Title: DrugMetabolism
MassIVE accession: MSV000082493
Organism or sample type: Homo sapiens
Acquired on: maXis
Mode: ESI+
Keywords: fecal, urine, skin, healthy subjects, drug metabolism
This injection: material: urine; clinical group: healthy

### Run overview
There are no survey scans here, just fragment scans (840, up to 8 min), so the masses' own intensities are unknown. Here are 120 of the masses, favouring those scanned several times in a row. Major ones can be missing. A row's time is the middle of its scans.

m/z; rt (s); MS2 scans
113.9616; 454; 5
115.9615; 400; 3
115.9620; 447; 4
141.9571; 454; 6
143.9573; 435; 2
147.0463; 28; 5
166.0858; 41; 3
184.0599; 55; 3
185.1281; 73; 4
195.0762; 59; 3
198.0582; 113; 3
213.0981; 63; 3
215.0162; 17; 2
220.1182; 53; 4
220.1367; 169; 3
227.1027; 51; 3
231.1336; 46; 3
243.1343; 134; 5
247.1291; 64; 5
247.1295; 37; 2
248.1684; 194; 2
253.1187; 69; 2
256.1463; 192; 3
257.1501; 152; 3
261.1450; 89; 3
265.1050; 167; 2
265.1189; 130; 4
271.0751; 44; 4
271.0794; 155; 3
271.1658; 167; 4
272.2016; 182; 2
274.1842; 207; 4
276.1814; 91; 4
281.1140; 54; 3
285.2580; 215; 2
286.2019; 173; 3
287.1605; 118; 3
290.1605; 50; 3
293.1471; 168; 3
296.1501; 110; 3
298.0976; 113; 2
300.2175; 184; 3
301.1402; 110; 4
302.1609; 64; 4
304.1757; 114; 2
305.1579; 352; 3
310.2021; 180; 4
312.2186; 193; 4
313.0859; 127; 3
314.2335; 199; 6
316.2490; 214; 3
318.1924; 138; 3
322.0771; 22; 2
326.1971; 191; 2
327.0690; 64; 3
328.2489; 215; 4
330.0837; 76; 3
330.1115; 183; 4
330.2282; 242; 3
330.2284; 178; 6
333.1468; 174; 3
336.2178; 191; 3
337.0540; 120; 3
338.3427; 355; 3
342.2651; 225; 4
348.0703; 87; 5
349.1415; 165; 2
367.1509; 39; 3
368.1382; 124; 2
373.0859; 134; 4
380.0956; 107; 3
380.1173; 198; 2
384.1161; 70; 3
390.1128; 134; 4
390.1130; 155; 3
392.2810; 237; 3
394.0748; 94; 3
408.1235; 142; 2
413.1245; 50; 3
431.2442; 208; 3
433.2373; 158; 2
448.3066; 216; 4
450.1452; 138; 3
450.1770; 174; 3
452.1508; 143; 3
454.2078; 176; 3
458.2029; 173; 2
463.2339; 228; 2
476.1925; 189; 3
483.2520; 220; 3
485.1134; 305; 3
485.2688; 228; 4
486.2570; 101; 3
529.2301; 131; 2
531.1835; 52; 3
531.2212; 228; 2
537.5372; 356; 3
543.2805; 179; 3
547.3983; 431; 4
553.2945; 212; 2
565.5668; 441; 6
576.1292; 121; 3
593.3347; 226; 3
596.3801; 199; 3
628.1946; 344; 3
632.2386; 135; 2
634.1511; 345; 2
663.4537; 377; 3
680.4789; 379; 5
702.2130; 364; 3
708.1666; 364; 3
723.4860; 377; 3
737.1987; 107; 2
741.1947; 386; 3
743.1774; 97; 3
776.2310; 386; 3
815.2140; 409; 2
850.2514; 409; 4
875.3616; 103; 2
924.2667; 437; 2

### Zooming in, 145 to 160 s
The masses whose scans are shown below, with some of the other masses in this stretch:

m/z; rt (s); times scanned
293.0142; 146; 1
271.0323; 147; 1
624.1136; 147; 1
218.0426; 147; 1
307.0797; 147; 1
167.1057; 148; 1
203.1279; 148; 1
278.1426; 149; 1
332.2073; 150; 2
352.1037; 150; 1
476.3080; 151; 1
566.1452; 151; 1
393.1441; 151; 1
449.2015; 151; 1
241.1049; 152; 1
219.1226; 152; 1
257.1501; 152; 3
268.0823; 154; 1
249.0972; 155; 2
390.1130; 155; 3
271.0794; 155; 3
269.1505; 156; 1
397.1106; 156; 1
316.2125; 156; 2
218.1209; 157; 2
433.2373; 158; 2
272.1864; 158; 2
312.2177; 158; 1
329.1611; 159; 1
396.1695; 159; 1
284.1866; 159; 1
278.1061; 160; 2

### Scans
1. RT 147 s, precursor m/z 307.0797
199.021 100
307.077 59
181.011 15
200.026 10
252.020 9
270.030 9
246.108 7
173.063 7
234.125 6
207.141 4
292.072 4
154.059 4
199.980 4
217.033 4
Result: The ion is C13H16NaO7+. This scan alone may not settle the call.

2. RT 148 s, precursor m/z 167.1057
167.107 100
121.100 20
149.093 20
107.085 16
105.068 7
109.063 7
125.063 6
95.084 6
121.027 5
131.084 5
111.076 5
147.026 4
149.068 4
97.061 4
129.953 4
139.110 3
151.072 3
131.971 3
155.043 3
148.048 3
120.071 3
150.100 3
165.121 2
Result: Losses from the precursor: H2O to 149.093, CO to 139.110, 2 H2O to 131.084, CH2O2 to 121.100. Fragments with one fitting formula: 121.100 C9H13+, 107.085 C8H11+.

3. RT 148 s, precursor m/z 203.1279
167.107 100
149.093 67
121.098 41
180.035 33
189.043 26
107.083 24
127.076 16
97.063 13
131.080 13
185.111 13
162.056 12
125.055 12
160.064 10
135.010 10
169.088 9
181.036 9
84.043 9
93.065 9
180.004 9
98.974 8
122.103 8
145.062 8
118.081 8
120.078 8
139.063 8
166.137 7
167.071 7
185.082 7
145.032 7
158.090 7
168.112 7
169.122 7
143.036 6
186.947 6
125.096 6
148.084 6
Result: Tentative composition C10H19O4+.

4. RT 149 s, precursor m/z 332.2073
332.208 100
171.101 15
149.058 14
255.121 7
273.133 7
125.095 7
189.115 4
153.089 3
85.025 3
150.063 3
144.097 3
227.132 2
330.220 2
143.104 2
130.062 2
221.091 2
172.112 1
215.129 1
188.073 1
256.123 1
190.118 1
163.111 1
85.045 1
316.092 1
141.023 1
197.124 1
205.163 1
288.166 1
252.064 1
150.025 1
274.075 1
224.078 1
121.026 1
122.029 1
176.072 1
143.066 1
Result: Fragments with one fitting formula: 171.101 C9H15O3+, 125.095 C8H13O+.

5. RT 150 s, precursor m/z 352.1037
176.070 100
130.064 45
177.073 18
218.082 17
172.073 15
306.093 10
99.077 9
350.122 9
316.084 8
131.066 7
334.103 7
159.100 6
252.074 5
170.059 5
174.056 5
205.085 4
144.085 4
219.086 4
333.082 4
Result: Tentative composition C16H18NO8+. Another ion of the same compound would help confirm this. Confidence 0.72.
Peak assignments: 130.064 = C9H8N+ | 170.059 = C11H8NO+ | 176.070 = C10H10NO2+ | 205.085 = C12H13O3+

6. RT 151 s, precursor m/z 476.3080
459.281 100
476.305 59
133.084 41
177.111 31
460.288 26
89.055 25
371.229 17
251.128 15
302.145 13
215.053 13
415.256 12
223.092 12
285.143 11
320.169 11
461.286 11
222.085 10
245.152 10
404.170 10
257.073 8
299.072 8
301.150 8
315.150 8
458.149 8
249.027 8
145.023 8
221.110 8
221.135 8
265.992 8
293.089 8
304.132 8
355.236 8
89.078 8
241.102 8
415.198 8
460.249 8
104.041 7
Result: Tentative composition C20H46NO11+.

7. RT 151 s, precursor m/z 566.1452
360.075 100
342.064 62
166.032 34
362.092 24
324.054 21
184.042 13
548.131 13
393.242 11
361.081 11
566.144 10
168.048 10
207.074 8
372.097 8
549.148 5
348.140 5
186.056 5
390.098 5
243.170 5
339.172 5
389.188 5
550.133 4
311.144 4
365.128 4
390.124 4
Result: Losses from the precursor: H2O to 548.131. Candidate ion formulas, none certain: C29H24F3N3O4P+ 0.46; C26H31BrF2N3O4+ 0.17.

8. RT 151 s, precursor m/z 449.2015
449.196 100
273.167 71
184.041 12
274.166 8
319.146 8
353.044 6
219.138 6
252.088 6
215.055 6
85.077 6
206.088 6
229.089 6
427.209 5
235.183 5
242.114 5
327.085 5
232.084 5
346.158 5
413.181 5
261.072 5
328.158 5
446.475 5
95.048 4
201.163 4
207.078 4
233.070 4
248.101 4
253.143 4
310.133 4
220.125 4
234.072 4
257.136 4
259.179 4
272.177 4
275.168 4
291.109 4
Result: Tentative composition C18H34NaO11+. This scan alone may not settle the call. Confidence 0.72.
Peak assignments: 95.048 = C6H7O+ | 207.078 = C15H11O+ | 229.089 = C7H17O8+ | 257.136 = C13H21O5+ | 273.167 = C14H25O5+ | 449.196 = precursor

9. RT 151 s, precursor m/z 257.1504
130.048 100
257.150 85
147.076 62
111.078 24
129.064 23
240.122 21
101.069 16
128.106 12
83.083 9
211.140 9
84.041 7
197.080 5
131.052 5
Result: [M+H]+ of C12H20N2O4; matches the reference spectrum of CCCCC=CC(=O)NC(CCC(N)=O)C(=O)O.
Peak assignments: 128.106 = C7H14NO+ | 147.076 = C5H11N2O3+ | 240.122 = C12H18NO4+ loss of NH3 | 257.150 = precursor

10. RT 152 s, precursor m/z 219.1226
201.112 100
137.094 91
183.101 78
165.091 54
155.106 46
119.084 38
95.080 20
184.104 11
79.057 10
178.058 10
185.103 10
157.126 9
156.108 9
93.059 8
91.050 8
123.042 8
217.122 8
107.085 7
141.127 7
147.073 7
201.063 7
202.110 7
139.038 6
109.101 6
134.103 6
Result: Likely formula C10H18O5 ([M+H]+, ion C10H19O5+). Confidence 0.93.
Peak assignments: 107.085 = C8H11+ | 119.084 = C9H11+ | 137.094 = C9H13O+ | 139.038 = C7H7O3+ | 141.127 = C9H17O+ loss of CH2O4 | 155.106 = C9H15O2+ loss of CH2O2 + H2O | 183.101 = C10H15O3+ loss of 2 H2O

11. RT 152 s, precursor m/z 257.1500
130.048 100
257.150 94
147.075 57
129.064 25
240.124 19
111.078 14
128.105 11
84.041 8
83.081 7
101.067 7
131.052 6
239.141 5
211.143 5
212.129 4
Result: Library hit: CCCCC=CC(=O)NC(CCC(N)=O)C(=O)O; C12H20N2O4; [M+H]+. Regioisomers cannot be ruled out by MS2.
Peak assignments: 128.105 = C7H14NO+ | 130.048 = C5H8NO3+ | 147.075 = C5H11N2O3+ | 211.143 = C11H19N2O2+ loss of CH2O2 | 257.150 = precursor

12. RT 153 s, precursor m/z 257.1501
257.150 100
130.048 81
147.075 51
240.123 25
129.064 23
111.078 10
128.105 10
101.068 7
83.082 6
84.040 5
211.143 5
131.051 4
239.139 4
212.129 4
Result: Level 2: C12H20N2O4 | [M+H]+ | CCCCC=CC(=O)NC(CCC(N)=O)C(=O)O.
Peak assignments: 129.064 = C5H9N2O2+ | 130.048 = C5H8NO3+ | 147.075 = C5H11N2O3+ | 211.143 = C11H19N2O2+ loss of CH2O2 | 257.150 = precursor

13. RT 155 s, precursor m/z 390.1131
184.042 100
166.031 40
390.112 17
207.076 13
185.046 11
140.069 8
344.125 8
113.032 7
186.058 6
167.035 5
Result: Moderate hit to cefprozil, O=C1C(NC(=O)C(N)c2ccc(O)cc2)C2SCC(C=CC)=C(C(=O)O)N12; C18H19N3O5S as [M+H]+. The formula is firmer than the structure. Class: Organoheterocyclic compounds / Lactams.
Peak assignments: 140.069 = C7H10NO2+ | 166.031 = C8H8NOS+ | 184.042 = C8H10NO2S+ | 390.112 = precursor

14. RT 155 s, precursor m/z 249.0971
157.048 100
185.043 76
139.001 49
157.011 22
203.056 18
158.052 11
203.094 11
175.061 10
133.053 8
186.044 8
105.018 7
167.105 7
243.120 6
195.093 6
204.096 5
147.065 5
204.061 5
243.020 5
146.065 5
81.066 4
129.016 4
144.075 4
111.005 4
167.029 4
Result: Likely formula C10H16O7 ([M+H]+, ion C10H17O7+). Confidence 0.93. Likely class: Carboxylic acids and derivatives. This scan alone may not settle the call.
Peak assignments: 105.018 = C3H5O4+ | 157.048 = C7H9O4+ loss of C3H8O3 | 185.043 = C8H9O5+
Possible structures for C10H16O7 [M+H]+ (probability): CCOC(=O)CC(O)(CC(=O)OCC)C(=O)O (21%) | 5-ethoxy-3-ethoxycarbonyl-3-hydroxy-5-oxopentanoic acid, CCOC(=O)CC(O)(CC(=O)O)C(=O)OCC (11%) | 2-ethoxy-2-(2-ethoxy-2-oxoethyl)butanedioic acid, CCOC(=O)CC(CC(=O)O)(OCC)C(=O)O (3%) | something else (65%)

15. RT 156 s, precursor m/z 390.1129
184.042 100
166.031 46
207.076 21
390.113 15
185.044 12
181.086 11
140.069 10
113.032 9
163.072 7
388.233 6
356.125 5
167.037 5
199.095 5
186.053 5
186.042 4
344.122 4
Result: The ion is C18H20N3O5S+. This scan alone may not settle the call.

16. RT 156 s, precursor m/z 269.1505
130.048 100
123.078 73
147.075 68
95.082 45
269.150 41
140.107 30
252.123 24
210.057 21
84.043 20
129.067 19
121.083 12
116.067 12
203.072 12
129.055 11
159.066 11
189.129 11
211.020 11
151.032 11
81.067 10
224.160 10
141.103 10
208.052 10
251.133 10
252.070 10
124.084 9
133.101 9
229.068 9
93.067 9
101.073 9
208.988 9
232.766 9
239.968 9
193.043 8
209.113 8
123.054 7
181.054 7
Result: The ion is C13H21N2O4+. This scan alone may not settle the call.

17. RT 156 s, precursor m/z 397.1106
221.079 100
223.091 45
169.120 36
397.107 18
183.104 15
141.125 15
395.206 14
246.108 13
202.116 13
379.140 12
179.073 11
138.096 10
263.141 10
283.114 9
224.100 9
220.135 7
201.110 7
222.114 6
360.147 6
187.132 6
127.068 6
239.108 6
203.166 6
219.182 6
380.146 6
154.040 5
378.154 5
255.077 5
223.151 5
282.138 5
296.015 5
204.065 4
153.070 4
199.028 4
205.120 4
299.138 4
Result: Tentative composition C16H22NaO10+. Confidence 0.72.
Peak assignments: 169.120 = C10H17O2+ | 187.132 = C10H19O3+ | 201.110 = C10H17O4+ | 205.120 = C13H17O2+ | 221.079 = C12H13O4+ | 283.114 = C12H20NaO6+ | 397.107 = precursor

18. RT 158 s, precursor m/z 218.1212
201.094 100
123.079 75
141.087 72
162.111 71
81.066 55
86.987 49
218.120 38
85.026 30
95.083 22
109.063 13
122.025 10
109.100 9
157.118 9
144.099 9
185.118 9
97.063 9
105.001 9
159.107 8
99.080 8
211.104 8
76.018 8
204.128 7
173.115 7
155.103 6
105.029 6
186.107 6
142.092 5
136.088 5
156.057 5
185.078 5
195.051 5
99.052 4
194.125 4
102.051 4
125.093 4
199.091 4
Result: Tentative composition C10H20NO2S+. The call may need more than this one scan. Some main peaks are unassigned, so the spectrum may be mixed.

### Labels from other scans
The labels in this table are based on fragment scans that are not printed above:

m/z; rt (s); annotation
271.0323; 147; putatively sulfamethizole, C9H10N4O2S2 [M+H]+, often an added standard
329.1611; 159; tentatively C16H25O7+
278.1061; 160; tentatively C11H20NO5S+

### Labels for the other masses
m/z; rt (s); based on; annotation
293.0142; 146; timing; probably [M+Na]+ of the molecule that gives 271.0323 (putatively sulfamethizole), often an added standard
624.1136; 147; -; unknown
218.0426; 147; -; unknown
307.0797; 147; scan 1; probably C13H16NaO7+
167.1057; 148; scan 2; unknown
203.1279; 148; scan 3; tentatively C10H19O4+
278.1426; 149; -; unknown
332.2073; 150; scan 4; unknown
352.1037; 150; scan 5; tentatively C16H18NO8+
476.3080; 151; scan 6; tentatively C20H46NO11+
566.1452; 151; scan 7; unknown
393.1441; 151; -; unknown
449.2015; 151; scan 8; tentatively C18H34NaO11+
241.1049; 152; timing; probably [M+Na]+ of the molecule that gives 219.1226 (C10H18O5)
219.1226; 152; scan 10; probably C10H18O5 [M+H]+
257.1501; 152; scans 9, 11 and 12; putatively CCCCC=CC(=O)NC(CCC(N)=O)C(=O)O, C12H20N2O4 [M+H]+
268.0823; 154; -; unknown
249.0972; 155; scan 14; probably C10H16O7 [M+H]+
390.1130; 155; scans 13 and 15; tentatively cefprozil or an isomer, C18H19N3O5S [M+H]+
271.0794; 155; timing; probably [M+Na]+ of the molecule that gives 249.0972 (C10H16O7)
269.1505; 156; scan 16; probably C13H21N2O4+
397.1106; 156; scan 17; tentatively C16H22NaO10+
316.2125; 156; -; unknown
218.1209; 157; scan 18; tentatively C10H20NO2S+ (the spectrum may be mixed)
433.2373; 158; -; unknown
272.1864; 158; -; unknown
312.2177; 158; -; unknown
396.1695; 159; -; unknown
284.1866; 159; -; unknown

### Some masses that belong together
- At 147 s, 2 masses probably come from one molecule, putatively sulfamethizole (C9H10N4O2S2), often an added standard: 271.0323 [M+H]+ and 293.0142 [M+Na]+.
- At 152 s, 2 masses probably come from one molecule, C10H18O5: 219.1226 [M+H]+ and 241.1049 [M+Na]+.
- At 155 s, 2 masses probably come from one molecule, C10H16O7: 249.0972 [M+H]+ and 271.0794 [M+Na]+.